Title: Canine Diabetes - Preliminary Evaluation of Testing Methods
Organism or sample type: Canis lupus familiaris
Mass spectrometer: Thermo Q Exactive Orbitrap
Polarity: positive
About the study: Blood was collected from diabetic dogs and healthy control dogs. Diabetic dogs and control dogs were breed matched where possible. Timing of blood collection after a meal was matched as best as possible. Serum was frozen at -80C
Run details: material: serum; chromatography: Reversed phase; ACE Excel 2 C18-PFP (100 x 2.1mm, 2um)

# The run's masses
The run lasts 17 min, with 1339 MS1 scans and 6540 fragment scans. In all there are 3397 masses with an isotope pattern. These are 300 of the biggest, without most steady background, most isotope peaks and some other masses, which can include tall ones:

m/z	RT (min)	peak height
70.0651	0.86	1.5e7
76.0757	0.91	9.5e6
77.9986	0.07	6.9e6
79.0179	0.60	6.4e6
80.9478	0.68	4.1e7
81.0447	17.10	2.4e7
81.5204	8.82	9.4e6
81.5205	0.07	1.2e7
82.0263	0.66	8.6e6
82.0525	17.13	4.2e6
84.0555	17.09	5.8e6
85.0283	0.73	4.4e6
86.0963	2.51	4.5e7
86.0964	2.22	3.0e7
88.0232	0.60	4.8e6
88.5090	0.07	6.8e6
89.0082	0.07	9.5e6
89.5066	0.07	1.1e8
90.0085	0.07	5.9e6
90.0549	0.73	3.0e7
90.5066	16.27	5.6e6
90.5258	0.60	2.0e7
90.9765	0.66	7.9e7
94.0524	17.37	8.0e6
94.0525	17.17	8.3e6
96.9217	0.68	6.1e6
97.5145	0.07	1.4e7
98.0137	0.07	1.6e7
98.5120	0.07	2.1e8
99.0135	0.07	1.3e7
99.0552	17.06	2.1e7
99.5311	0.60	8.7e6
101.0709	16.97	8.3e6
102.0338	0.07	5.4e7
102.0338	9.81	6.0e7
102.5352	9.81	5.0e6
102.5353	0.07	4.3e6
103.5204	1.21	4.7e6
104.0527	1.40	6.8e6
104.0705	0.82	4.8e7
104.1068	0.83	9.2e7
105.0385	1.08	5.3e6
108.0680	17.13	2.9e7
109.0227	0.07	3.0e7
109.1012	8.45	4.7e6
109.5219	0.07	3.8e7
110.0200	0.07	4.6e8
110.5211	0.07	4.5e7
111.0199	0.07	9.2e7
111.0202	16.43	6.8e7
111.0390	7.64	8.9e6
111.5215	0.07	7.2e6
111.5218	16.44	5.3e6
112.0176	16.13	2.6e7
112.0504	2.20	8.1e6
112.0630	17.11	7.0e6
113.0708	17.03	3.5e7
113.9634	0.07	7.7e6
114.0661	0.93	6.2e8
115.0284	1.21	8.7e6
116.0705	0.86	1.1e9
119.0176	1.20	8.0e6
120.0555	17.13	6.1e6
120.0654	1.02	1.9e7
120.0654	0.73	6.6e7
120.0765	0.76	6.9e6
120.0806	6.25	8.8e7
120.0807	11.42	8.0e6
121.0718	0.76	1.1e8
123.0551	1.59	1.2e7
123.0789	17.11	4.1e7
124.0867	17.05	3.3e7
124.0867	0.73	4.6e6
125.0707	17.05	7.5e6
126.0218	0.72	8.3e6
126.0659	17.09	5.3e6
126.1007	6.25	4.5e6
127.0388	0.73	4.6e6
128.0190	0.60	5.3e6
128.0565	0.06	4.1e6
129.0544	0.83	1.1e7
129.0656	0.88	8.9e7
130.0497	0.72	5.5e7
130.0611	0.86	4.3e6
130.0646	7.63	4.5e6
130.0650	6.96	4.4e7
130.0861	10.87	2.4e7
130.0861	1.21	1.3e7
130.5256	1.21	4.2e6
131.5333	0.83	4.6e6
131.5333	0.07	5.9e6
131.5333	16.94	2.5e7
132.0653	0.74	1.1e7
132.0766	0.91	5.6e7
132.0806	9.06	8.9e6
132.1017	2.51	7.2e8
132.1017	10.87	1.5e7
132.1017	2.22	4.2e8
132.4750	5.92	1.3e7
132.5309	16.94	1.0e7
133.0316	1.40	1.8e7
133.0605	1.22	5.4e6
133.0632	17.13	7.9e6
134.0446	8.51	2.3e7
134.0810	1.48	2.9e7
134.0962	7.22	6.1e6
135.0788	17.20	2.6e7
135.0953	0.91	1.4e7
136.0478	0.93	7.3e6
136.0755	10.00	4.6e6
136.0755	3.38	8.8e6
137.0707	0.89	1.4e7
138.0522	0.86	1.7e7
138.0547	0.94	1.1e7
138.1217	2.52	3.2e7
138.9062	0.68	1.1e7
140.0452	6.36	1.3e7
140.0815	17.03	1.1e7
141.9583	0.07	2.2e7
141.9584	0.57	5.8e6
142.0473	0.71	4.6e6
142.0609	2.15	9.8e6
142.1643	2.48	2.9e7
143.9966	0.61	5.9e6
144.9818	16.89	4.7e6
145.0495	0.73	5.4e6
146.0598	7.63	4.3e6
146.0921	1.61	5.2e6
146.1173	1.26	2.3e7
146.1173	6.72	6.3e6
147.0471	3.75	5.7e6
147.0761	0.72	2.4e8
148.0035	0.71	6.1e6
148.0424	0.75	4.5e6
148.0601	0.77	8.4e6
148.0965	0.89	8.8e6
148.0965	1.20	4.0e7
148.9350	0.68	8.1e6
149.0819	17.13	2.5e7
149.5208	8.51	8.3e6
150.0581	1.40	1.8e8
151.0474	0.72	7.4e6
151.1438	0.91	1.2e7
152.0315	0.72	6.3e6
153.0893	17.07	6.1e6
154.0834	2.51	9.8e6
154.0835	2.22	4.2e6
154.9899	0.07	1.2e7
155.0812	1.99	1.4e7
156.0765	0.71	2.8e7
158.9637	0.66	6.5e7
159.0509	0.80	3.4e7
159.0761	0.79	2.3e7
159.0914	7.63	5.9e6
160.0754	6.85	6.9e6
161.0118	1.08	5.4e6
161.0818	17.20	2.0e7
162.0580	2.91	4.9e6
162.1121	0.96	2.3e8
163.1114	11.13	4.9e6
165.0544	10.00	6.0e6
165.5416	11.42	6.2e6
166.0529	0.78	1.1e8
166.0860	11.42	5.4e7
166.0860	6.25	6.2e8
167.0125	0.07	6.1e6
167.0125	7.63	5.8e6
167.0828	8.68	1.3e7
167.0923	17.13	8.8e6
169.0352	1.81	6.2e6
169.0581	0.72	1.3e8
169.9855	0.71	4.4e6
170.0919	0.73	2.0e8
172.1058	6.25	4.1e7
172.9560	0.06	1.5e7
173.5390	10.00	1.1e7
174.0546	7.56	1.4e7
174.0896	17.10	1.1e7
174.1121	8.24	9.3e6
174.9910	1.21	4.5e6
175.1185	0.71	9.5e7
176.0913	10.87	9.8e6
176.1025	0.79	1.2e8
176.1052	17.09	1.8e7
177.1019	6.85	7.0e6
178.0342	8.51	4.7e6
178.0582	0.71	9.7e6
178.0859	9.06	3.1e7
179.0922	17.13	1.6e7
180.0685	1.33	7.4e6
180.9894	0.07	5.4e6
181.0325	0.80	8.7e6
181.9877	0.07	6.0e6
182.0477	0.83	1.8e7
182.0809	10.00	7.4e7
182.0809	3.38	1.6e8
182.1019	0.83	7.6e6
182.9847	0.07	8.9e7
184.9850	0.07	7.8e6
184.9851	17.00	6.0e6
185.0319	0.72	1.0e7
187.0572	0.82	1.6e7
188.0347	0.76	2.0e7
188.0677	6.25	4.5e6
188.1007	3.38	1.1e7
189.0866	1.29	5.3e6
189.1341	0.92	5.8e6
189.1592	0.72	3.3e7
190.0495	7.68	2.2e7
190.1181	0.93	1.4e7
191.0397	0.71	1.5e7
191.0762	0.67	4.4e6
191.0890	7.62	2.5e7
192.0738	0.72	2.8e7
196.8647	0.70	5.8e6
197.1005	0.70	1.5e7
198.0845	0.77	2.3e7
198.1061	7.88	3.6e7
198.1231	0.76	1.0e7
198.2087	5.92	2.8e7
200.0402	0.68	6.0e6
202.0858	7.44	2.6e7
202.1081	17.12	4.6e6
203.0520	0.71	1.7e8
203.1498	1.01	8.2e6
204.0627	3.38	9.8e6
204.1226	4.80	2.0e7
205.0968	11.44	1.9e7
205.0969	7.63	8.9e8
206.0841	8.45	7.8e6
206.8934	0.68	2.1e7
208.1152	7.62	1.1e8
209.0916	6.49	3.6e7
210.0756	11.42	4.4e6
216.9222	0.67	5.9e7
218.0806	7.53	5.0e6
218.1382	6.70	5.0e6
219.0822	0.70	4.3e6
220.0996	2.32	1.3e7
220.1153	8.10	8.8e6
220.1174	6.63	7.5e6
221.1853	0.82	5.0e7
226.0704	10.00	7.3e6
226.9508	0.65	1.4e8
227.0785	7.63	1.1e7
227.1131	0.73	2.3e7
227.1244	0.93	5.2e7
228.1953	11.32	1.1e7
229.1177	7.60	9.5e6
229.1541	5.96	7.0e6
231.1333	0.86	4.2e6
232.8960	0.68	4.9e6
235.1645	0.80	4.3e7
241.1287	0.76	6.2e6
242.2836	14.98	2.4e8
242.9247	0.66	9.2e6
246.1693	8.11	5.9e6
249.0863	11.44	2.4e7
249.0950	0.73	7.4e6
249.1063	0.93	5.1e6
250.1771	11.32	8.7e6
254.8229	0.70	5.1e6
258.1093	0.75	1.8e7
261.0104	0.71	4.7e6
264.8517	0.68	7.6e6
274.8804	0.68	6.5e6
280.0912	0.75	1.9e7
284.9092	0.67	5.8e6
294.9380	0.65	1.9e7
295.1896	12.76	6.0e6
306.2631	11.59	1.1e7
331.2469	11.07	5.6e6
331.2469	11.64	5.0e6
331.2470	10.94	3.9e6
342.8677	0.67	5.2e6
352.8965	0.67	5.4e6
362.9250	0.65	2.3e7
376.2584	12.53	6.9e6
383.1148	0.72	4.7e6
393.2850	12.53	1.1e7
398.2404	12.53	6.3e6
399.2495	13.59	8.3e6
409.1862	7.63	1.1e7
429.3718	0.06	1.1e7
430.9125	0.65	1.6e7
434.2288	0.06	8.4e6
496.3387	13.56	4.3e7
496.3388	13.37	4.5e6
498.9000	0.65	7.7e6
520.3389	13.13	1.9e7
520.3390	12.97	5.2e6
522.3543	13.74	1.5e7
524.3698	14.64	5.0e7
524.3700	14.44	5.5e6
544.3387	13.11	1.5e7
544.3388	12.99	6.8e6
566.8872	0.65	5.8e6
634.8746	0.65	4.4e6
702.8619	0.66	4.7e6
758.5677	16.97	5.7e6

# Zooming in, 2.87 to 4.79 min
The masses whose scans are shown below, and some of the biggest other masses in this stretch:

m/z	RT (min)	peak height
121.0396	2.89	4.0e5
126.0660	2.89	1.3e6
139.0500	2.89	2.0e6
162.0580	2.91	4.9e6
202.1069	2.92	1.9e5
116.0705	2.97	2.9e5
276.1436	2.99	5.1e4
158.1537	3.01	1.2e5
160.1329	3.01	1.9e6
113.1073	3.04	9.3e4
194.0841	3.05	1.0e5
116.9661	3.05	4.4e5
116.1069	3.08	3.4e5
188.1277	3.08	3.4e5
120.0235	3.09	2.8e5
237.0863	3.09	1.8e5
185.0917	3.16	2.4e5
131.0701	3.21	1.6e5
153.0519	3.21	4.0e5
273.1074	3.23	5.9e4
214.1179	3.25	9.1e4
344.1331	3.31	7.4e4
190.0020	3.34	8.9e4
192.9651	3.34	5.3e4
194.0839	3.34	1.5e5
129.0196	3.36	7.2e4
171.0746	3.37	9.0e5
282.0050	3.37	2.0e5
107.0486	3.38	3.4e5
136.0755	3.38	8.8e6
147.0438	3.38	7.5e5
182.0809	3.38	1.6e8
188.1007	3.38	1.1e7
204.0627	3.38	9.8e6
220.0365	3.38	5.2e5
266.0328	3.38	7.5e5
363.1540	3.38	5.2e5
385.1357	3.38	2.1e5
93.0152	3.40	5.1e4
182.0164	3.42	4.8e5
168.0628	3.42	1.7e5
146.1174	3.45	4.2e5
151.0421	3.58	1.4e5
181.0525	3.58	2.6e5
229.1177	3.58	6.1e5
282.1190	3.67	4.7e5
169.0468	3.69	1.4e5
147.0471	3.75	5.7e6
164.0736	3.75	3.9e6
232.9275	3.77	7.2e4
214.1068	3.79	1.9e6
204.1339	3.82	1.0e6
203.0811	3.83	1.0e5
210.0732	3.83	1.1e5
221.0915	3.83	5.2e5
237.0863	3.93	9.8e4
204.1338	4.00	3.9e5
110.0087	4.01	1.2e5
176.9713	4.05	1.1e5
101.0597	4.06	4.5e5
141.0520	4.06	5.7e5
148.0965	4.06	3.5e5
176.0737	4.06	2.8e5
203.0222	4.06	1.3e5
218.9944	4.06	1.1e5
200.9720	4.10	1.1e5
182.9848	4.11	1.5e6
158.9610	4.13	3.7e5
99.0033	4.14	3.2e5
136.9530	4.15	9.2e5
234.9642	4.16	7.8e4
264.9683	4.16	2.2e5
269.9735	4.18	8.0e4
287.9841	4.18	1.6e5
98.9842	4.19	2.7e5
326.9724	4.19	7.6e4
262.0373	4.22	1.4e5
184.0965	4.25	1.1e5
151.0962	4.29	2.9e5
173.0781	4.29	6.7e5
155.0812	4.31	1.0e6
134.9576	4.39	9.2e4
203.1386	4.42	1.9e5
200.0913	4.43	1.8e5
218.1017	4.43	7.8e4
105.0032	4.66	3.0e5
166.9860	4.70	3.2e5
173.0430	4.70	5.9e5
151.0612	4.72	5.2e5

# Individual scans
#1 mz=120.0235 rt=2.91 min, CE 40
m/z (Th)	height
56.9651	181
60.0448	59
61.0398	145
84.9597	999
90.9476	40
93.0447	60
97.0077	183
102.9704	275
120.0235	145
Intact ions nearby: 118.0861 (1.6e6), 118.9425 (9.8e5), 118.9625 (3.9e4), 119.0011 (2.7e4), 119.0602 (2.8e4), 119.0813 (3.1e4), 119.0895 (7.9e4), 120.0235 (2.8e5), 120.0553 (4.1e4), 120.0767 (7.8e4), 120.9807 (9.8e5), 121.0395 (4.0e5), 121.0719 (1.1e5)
Reads as inorganic or metal-containing ion. Estimated probability 0.80.

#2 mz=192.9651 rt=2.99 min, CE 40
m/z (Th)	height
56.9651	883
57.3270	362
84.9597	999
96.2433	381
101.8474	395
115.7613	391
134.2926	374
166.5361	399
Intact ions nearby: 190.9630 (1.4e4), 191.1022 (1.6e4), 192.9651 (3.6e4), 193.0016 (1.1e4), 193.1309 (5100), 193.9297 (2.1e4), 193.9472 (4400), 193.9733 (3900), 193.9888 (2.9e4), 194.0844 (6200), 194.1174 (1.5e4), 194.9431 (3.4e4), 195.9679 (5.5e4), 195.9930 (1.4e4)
Likely calcium adduct ion: CaC3H5O7+. Estimated probability 0.89.

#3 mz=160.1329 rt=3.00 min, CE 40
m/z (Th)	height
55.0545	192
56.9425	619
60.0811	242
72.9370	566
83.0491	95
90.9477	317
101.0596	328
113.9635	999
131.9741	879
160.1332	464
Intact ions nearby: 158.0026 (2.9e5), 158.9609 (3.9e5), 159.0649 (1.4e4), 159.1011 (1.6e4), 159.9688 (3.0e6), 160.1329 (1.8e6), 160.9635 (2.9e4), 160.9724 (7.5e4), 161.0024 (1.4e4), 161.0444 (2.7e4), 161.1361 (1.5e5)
Best ion formula, uncertain: C8H18NO2+. Much of the strong signal is not assigned to this ion. The spectrum may be mixed.

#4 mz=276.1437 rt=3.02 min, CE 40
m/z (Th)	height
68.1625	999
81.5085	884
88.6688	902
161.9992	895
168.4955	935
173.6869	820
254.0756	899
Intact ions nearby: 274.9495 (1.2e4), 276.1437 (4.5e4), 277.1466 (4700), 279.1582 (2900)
Ion formula C12H22NO6+; adduct and structure open. This scan alone may not settle the call. Much of the strong signal is not assigned to this ion.

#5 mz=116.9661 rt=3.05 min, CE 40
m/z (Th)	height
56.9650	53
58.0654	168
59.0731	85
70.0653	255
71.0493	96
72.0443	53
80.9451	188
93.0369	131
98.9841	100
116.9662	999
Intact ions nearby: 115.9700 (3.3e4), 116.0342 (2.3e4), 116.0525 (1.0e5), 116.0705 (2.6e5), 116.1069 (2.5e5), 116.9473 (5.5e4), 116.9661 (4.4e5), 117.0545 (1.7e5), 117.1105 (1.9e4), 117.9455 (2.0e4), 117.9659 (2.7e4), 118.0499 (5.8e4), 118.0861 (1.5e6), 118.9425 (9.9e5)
Reads as inorganic or metal-containing ion. This scan alone may not settle the call. Estimated probability 0.78.

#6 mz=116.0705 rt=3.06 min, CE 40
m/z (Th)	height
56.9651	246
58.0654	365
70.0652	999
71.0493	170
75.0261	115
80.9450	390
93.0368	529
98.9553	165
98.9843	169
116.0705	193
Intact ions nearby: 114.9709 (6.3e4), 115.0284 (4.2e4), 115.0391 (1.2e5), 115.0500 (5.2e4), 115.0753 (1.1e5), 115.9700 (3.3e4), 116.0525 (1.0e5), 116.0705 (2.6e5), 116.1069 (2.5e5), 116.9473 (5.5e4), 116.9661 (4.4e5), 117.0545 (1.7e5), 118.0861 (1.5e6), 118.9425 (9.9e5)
Best ion formula, uncertain: C5H10NO2+. The spectrum may be mixed.

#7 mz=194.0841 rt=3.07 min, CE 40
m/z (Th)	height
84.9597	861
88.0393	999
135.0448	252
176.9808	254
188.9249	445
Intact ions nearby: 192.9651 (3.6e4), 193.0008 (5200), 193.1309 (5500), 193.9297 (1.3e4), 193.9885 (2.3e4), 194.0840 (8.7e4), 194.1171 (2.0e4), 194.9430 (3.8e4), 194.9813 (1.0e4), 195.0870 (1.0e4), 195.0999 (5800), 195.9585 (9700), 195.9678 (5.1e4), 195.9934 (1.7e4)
Best ion formula, uncertain: C7H16NO3S+. Much of the strong signal is not assigned to this ion.

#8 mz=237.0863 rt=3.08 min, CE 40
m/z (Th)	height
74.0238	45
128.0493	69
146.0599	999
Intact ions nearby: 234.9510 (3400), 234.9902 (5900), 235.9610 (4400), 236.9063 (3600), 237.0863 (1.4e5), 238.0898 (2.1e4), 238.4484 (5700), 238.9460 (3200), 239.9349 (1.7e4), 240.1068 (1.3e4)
Tentatively 3-(3-hydroxy-2-oxo-2,3-dihydro-1H-indol-3-yl)-alanine, NC(CC1(O)C(=O)Nc2ccccc21)C(=O)O or a related isomer (C11H12N2O4, [M+H]+). Estimated probability 0.51.
Peak formulas, by exact mass:
  146.0599 C9H8NO+ (C2H5NO3 lost)
  128.0493 C9H6N+
  74.0238 C2H4NO2+
Ranked candidates for C11H12N2O4 [M+H]+:
  3-(3-hydroxy-2-oxo-2,3-dihydro-1H-indol-3-yl)-alanine, NC(CC1(O)C(=O)Nc2ccccc21)C(=O)O, p=0.23
  not listed, p=0.77

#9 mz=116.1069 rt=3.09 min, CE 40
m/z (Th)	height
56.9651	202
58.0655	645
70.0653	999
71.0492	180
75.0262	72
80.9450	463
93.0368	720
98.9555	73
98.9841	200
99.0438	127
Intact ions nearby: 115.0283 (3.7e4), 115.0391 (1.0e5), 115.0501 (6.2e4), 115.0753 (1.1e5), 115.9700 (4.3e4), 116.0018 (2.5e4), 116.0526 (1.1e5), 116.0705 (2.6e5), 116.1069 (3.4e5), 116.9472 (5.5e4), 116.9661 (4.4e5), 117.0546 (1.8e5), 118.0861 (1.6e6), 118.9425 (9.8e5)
Ion formula C6H14NO+; adduct and structure open. Estimated probability 0.91.
Peak formulas, by exact mass:
  71.0492 C4H7O+ (C2H7N lost)
  70.0653 C4H8N+ (C2H6O lost)
  58.0655 C3H8N+ (C3H6O lost)

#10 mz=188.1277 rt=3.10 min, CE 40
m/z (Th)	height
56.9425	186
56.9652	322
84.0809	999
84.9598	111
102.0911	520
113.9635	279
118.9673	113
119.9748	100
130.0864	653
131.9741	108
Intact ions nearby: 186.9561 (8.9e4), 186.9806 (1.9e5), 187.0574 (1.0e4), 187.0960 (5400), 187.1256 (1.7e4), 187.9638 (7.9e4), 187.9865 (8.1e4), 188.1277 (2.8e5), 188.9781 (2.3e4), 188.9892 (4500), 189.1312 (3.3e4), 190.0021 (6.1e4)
Best ion formula, uncertain: C9H18NO3+. The call may need more than this one scan. Estimated probability 0.84.
Peak formulas, by exact mass:
  130.0864 C6H12NO2+ (C3H6O lost)
  102.0911 C5H12NO+ (C4H6O2 lost)
  84.0809 C5H10N+
Ranked candidates for C9H17NO3 [M+H]+:
  CCC(NC(C)CC(C)=O)C(=O)O (in silico), p=0.15
  CC(=O)CC(C)NC(C)(C)C(=O)O, p=0.09
  not listed, p=0.76

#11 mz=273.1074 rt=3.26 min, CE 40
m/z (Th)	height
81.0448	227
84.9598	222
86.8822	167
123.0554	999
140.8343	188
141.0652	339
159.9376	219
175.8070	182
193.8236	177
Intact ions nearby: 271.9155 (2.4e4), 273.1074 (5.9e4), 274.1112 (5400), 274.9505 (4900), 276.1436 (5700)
Ion formula C11H17N2O6+; adduct and structure open. Estimated probability 0.95.
Peak formulas, by exact mass:
  141.0652 C6H9N2O2+
  123.0554 C6H7N2O+
  81.0448 C4H5N2+

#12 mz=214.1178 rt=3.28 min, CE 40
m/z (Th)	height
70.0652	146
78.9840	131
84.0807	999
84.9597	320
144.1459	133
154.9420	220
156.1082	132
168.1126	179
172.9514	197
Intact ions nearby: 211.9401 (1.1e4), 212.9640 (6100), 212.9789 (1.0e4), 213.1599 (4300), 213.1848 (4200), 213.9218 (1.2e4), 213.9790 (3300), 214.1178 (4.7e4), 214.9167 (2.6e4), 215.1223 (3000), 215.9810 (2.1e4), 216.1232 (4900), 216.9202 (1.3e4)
C9H16N3O3+; most likely C9H15N3O3 as [M+H]+. No structure assigned. Estimated probability 0.92. Likely class: Carboxylic acids and derivatives. This scan alone may not settle the call.
Peak formulas, by exact mass:
  168.1126 C8H14N3O+ (CH2O2 lost)
  84.0807 C5H10N+
  70.0652 C4H8N+

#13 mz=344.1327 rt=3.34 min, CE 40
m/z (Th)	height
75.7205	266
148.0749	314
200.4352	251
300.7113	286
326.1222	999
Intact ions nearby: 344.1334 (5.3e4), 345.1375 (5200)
Ion formula C15H22NO8+; adduct and structure open. This scan alone may not settle the call. Estimated probability 0.94.
Peak formulas, by exact mass:
  326.1222 C15H20NO7+ (H2O lost)
  148.0749 C9H10NO+
Ranked candidates for C15H21NO8 [M+H]+:
  N-(1-deoxy-fructopyranos-1-yl)-tyrosine betaine, O=C(O)C(Cc1ccc(O)cc1)NCC1(O)OCC(O)C(O)C1O, p=0.28
  N-Fructosyl tyrosine, O=C(O)C(Cc1ccc(O)cc1)NCC1(O)OC(CO)C(O)C1O, p=0.13
  O=C(O)C(Cc1ccc(O)cc1)NCC(=O)C(O)C(O)C(O)CO, p=0.03
  not listed, p=0.56

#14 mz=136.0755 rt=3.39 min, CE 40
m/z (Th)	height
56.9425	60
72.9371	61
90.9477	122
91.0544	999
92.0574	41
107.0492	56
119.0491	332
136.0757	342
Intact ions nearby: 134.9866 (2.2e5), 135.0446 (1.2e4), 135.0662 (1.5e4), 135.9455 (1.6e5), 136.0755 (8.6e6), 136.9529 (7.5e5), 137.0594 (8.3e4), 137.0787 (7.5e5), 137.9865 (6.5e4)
Ion formula C8H10NO+; adduct and structure open. May be an in-source fragment. Estimated probability 1.00.
Peak formulas, by exact mass:
  136.0757 precursor
  119.0491 C8H7O+ (NH3 lost)
  107.0492 C7H7O+ (CH3N lost)
  91.0544 C7H7+ (CH3NO lost)

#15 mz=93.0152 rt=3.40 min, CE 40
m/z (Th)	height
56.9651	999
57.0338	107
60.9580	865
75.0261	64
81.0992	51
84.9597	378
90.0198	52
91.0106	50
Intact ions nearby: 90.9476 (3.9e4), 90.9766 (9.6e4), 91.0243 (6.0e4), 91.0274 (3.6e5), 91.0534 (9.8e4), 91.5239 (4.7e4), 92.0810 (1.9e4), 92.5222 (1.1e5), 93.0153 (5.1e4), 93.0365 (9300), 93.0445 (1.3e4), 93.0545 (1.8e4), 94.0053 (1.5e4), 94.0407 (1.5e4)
Reads as inorganic or metal-containing ion. Estimated probability 0.80. The spectrum may be mixed.

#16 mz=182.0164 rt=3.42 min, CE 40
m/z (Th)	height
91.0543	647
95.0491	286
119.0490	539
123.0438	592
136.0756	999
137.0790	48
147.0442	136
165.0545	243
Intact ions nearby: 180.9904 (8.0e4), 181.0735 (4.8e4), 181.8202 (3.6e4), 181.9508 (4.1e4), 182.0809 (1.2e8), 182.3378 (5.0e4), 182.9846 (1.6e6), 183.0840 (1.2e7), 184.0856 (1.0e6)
Unassigned. The spectrum may be mixed.

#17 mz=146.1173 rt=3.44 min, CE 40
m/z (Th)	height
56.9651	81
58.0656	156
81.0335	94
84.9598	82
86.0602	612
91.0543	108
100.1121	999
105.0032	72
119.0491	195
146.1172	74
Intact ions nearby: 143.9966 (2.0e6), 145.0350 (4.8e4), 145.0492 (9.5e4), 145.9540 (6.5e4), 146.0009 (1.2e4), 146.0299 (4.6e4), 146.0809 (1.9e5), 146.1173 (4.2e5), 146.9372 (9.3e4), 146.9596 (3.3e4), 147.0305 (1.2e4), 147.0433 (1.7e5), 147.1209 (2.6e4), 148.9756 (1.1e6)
Ion formula C7H16NO2+; adduct and structure open. Estimated probability 0.99. Likely class: Carboxylic acids and derivatives.
Peak formulas, by exact mass:
  146.1172 precursor
  100.1121 C6H14N+ (CH2O2 lost)
  86.0602 C4H8NO+ (C3H8O lost)
  58.0656 C3H8N+ (C4H8O2 lost)

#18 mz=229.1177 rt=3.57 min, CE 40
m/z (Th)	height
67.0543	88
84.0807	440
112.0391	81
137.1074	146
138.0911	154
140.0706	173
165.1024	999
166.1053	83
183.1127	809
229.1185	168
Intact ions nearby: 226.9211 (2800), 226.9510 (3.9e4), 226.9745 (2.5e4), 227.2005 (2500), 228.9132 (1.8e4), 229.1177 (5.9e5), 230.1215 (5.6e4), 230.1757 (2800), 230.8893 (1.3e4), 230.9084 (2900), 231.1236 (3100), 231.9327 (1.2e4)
Ion formula C10H17N2O4+; adduct and structure open. Estimated probability 0.99. Likely class: Carboxylic acids and derivatives.
Peak formulas, by exact mass:
  229.1185 precursor
  183.1127 C9H15N2O2+ (CH2O2 lost)
  165.1024 C9H13N2O+ (CH2O2 + H2O lost)
  140.0706 C7H10NO2+ (C3H7NO2 lost)
  138.0911 C8H12NO+ (C2H5NO3 lost)
  137.1074 C8H13N2+ (C2H4O4 lost)
  112.0391 C5H6NO2+
  84.0807 C5H10N+
  67.0543 C5H7+

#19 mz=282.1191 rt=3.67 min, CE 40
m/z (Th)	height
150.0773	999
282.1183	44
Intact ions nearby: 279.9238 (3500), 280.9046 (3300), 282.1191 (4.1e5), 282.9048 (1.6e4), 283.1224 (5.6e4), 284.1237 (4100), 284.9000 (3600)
Ion formula C11H16N5O4+; adduct and structure open. Estimated probability 0.97. Likely class: Purine nucleosides.
Peak formulas, by exact mass:
  282.1183 precursor
  150.0773 C6H8N5+

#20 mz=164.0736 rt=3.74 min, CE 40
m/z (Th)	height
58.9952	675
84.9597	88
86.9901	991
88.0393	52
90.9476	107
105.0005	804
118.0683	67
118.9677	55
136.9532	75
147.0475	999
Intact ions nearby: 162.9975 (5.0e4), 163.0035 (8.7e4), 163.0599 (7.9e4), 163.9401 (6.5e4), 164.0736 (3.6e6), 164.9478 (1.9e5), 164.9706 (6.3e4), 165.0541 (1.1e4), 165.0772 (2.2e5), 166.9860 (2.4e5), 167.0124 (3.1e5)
Ion formula C6H14NO2S+; adduct and structure open. Estimated probability 1.00. Likely class: Carboxylic acids and derivatives.
Peak formulas, by exact mass:
  147.0475 C6H11O2S+ (NH3 lost)
  118.0683 C5H12NS+ (CH2O2 lost)
  105.0005 C3H5O2S+ (C3H9N lost)
  88.0393 C3H6NO2+ (C3H8S lost)
  86.9901 C3H3OS+
  58.9952 C2H3S+

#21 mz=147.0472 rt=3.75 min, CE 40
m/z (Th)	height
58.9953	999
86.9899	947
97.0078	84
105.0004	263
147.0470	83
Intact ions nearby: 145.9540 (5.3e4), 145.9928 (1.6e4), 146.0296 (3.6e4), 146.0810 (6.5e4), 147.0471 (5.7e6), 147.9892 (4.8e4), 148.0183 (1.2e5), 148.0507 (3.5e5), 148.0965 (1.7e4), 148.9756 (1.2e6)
Appears at about the same time as scan 20, whose fragments include this mass, so it may be a piece formed before the scan. Going by this scan only: Ion formula C6H11O2S+; adduct and structure open. Estimated probability 1.00.
Peak formulas, by exact mass:
  147.0470 precursor
  105.0004 C3H5O2S+ (C3H6 lost)
  86.9899 C3H3OS+ (C3H8O lost)
  58.9953 C2H3S+ (C4H8O2 lost)

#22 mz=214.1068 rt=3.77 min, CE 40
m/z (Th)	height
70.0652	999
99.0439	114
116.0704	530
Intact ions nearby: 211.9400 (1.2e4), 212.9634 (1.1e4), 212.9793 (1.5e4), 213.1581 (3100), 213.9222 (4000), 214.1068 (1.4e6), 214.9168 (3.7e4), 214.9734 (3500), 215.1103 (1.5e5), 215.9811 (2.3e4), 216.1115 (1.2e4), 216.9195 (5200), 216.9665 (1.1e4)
Ion formula C10H16NO4+; adduct and structure open. Estimated probability 0.99. Likely class: Carboxylic acids and derivatives.
Peak formulas, by exact mass:
  116.0704 C5H10NO2+ (C5H6O2 lost)
  99.0439 C5H7O2+
  70.0652 C4H8N+

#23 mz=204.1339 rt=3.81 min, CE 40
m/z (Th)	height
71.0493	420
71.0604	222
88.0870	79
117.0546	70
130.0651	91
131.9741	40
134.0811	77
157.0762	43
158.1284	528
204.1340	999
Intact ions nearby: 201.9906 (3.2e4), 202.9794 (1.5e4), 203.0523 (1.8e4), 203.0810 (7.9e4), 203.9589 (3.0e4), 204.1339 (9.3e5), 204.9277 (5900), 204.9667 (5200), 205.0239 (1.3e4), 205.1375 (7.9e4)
C8H18N3O3+; most likely C8H17N3O3 as [M+H]+. No structure assigned. Estimated probability 0.96. Likely class: Carboxylic acids and derivatives.
Peak formulas, by exact mass:
  204.1340 precursor
  158.1284 C7H16N3O+ (CH2O2 lost)
  134.0811 C5H12NO3+ (C3H6N2 lost)
  117.0546 C5H9O3+ (C3H9N3 lost)
  88.0870 C3H10N3+
  71.0604 C3H7N2+
  71.0493 C4H7O+

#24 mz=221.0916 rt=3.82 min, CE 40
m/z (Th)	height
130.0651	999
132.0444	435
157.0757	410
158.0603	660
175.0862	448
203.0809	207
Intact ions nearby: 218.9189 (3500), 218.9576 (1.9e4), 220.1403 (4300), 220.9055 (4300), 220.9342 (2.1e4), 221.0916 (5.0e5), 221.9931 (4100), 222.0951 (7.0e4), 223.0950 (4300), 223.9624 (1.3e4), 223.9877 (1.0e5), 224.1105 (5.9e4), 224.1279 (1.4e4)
C11H13N2O3+; most likely C11H12N2O3 as [M+H]+. No structure assigned. Estimated probability 0.98.
Peak formulas, by exact mass:
  203.0809 C11H11N2O2+ (H2O lost)
  175.0862 C10H11N2O+ (CH2O2 lost)
  158.0603 C10H8NO+ (CH5NO2 lost)
  157.0757 C10H9N2+ (CH2O2 + H2O lost)
  132.0444 C8H6NO+ (C3H7NO2 lost)
  130.0651 C9H8N+ (C2H5NO3 lost)
Ranked candidates for C11H12N2O3 [M+H]+:
  Oxindolylalanine, NC(CC1C(=O)Nc2ccccc21)C(=O)O, p=0.39
  2-amino-3-(3-hydroxyindol-3-yl)propanoic acid, NC(CC1(O)C=Nc2ccccc21)C(=O)O, p=0.05
  2-(3-amino-2-oxo-3,4-dihydro-1H-quinolin-4-yl)acetic acid, NC1C(=O)Nc2ccccc2C1CC(=O)O, p=0.04
  NC1CC2(O)C(O)c3ccccc3N2C1=O (in silico), p=0.03
  not listed, p=0.49

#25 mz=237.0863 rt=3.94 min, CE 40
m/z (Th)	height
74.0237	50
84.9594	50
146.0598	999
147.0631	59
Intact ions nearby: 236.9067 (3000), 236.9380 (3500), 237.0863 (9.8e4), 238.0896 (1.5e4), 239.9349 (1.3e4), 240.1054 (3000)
Ion formula C11H13N2O4+; adduct and structure open. Estimated probability 0.99.
Peak formulas, by exact mass:
  146.0598 C9H8NO+ (C2H5NO3 lost)
  74.0237 C2H4NO2+
Ranked candidates for C11H12N2O4 [M+H]+:
  3-(3-hydroxy-2-oxo-2,3-dihydro-1H-indol-3-yl)-alanine, NC(CC1(O)C(=O)Nc2ccccc21)C(=O)O, p=0.18
  O=C(O)C(Cc1c[nH]c2ccc(O)cc12)NO, p=0.06
  Formylkynurenine, NC(CC(=O)c1ccccc1NC=O)C(=O)O, p=0.04
  not listed, p=0.72

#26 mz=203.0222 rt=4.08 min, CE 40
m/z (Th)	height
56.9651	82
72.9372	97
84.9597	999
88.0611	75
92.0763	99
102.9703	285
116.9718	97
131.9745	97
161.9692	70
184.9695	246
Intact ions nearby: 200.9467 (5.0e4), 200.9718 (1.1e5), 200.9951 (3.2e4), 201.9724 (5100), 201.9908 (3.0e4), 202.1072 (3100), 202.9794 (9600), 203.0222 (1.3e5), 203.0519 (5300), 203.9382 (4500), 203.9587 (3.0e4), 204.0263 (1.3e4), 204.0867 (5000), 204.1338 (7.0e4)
Likely calcium adduct ion: CaC6H11O5+. Estimated probability 0.57.

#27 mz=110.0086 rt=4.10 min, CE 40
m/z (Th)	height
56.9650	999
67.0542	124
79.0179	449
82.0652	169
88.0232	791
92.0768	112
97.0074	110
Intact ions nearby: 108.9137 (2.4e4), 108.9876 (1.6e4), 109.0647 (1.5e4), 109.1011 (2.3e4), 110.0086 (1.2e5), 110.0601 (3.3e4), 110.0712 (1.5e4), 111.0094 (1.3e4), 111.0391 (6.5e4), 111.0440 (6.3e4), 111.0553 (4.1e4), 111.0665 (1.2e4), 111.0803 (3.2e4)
Not annotated.

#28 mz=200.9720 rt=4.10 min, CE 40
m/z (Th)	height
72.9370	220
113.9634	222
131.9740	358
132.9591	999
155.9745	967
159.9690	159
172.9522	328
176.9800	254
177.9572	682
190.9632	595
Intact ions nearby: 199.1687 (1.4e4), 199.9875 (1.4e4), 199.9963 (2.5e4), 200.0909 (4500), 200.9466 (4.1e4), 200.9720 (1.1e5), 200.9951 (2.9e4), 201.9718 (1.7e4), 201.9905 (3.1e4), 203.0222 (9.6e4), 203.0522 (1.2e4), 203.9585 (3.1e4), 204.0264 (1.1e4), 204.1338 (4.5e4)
Reads as inorganic or metal-containing ion. Estimated probability 0.80.

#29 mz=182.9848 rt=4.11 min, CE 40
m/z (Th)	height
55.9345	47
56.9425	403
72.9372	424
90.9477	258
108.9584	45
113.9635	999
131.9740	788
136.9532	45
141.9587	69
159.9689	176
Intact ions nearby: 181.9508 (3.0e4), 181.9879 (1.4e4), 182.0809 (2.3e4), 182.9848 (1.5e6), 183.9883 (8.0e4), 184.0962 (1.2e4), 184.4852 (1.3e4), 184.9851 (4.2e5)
Reads as inorganic or metal-containing ion. Estimated probability 0.80.

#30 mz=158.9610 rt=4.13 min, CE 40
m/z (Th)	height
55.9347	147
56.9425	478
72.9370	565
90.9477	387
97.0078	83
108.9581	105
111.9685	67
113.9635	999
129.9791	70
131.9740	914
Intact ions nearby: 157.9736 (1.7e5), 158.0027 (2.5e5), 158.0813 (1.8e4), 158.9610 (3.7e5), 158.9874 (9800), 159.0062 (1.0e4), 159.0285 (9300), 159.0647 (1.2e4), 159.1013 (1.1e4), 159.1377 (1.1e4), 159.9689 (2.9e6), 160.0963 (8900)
Reads as inorganic or metal-containing ion. Estimated probability 0.80.

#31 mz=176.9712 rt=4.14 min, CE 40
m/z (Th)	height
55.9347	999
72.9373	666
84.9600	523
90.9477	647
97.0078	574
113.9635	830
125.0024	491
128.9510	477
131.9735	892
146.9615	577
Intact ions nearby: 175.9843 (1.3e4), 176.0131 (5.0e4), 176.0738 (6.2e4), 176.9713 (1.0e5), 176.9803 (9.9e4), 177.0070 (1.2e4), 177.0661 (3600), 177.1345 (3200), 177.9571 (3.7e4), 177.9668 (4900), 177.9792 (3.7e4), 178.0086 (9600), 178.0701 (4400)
Reads as inorganic or metal-containing ion. Estimated probability 0.80. The spectrum may be mixed.

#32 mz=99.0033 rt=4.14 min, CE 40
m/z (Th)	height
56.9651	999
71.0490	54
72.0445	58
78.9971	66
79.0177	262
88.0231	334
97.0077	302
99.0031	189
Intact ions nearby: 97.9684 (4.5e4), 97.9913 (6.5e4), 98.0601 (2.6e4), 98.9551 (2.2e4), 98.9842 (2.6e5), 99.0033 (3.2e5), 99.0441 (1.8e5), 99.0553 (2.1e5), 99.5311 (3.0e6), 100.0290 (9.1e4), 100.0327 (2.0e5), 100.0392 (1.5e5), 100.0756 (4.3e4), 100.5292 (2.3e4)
Not annotated. The spectrum may be mixed.

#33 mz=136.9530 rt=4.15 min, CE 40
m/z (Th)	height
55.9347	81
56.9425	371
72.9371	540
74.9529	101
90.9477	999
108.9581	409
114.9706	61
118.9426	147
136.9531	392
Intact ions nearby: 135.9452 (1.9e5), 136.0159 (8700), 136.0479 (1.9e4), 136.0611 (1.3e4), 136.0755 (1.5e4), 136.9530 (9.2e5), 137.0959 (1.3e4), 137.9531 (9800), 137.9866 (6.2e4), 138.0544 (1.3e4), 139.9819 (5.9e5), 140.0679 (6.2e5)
Reads as inorganic or metal-containing ion. Estimated probability 0.80.

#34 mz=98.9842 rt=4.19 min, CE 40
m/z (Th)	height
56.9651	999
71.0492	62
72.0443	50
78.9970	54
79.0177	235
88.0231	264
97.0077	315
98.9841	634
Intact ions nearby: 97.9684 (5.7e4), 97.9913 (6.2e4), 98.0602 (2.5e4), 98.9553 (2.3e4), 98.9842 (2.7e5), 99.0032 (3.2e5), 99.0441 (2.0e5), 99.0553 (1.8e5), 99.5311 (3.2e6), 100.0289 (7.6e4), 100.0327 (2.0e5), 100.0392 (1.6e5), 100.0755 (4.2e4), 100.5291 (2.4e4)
No confident match or formula. The spectrum may be mixed.

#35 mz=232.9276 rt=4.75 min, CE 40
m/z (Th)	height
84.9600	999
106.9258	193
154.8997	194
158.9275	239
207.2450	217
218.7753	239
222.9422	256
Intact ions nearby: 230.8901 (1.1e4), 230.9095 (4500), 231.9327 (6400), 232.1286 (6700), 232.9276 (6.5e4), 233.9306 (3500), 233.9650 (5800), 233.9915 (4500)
Reads as inorganic or metal-containing ion. Estimated probability 0.65.

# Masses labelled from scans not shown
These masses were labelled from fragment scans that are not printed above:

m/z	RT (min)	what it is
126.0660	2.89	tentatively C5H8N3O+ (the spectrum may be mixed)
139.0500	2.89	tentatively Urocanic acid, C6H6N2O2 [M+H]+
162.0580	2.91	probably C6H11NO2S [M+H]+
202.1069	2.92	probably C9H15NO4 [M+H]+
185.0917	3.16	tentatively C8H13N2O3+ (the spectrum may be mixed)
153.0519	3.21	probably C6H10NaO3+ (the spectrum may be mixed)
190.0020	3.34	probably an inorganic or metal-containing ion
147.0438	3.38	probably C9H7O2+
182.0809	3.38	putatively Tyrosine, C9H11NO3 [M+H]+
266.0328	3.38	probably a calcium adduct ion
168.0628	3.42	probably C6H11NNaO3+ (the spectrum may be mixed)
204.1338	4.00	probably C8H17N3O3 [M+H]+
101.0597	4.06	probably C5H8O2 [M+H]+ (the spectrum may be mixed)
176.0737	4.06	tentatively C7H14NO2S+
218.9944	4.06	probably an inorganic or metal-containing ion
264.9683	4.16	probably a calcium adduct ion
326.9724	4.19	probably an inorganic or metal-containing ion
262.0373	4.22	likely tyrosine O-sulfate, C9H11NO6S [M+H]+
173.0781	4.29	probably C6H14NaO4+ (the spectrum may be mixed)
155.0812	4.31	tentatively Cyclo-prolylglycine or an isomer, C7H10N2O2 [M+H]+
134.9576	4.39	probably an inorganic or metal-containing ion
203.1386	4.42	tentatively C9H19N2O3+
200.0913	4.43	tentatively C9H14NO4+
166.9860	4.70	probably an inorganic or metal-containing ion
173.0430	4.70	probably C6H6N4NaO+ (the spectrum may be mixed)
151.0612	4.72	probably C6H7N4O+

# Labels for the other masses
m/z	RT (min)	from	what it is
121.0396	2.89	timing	probably [M+H-H2O]+ of the molecule that gives 139.0500 (tentatively Urocanic acid)
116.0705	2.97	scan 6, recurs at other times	tentatively C5H10NO2+ (the spectrum may be mixed) (perhaps background, or a peak's tail)
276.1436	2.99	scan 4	probably C12H22NO6+ (the spectrum may be mixed)
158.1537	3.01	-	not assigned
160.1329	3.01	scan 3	tentatively C8H18NO2+ (the spectrum may be mixed)
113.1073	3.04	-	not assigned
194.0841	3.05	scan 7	tentatively C7H16NO3S+ (the spectrum may be mixed)
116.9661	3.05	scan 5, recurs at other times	probably an inorganic or metal-containing ion (perhaps background, or a peak's tail)
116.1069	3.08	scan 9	C6H14NO+
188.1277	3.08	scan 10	tentatively C9H18NO3+
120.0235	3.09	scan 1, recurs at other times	probably an inorganic or metal-containing ion (perhaps background, or a peak's tail)
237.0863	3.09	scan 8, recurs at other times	tentatively 3-(3-hydroxy-2-oxo-2,3-dihydro-1H-indol-3-yl)-alanine or an isomer, C11H12N2O4 [M+H]+ (perhaps background, or a peak's tail)
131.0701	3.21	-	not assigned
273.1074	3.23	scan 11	C11H17N2O6+
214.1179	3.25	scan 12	probably C9H15N3O3 [M+H]+
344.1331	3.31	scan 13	probably C15H22NO8+
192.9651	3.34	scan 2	probably a calcium adduct ion
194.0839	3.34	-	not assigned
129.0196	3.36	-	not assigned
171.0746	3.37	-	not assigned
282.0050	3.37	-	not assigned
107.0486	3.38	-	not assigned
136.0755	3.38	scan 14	C8H10NO+
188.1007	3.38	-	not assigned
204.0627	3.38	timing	probably [M+Na]+ of the molecule that gives 182.0809 (putatively Tyrosine)
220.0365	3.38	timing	probably [M+K]+ of the molecule that gives 182.0809 (putatively Tyrosine)
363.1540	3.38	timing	probably [2M+H]+ of the molecule that gives 182.0809 (putatively Tyrosine)
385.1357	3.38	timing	probably [2M+Na]+ of the molecule that gives 182.0809 (putatively Tyrosine)
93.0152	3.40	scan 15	probably an inorganic or metal-containing ion
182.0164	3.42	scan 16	not assigned
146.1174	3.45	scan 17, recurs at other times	C7H16NO2+ (perhaps background, or a peak's tail)
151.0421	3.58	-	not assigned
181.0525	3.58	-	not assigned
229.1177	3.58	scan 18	C10H17N2O4+
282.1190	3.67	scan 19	C11H16N5O4+
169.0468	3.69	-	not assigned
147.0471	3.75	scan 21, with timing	C6H11O2S+, probably an in-source fragment of the molecule that gives 164.0736 (C6H14NO2S+)
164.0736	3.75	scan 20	C6H14NO2S+
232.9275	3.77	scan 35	probably an inorganic or metal-containing ion
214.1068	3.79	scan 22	C10H16NO4+
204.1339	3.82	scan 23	probably C8H17N3O3 [M+H]+
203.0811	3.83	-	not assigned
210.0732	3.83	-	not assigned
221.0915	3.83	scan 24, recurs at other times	probably C11H12N2O3 [M+H]+ (perhaps background, or a peak's tail)
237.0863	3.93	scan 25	C11H13N2O4+
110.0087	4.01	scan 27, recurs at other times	not assigned (perhaps background, or a peak's tail)
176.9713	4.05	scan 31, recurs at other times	probably an inorganic or metal-containing ion (perhaps background, or a peak's tail)
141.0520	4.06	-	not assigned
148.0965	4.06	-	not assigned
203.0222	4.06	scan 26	probably a calcium adduct ion
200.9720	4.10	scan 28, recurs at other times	probably an inorganic or metal-containing ion (perhaps background, or a peak's tail)
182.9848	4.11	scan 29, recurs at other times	probably an inorganic or metal-containing ion (perhaps background, or a peak's tail)
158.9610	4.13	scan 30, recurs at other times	probably an inorganic or metal-containing ion (perhaps background, or a peak's tail)
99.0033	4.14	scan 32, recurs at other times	not assigned (perhaps background, or a peak's tail)
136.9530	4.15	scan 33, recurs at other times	probably an inorganic or metal-containing ion (perhaps background, or a peak's tail)
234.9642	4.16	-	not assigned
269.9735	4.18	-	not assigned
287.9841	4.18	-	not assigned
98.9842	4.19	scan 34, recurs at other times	not assigned (perhaps background, or a peak's tail)
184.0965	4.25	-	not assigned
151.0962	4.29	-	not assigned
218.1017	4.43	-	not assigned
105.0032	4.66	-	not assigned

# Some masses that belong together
- At 2.89 min, 2 masses probably come from one molecule, tentatively Urocanic acid (C6H6N2O2): 139.0500 [M+H]+ and 121.0396 [M+H-H2O]+.
- At 3.38 min, 5 masses probably come from one molecule, putatively Tyrosine (C9H11NO3): 182.0809 [M+H]+, 204.0627 [M+Na]+, 220.0365 [M+K]+, 363.1540 [2M+H]+ and 385.1357 [2M+Na]+.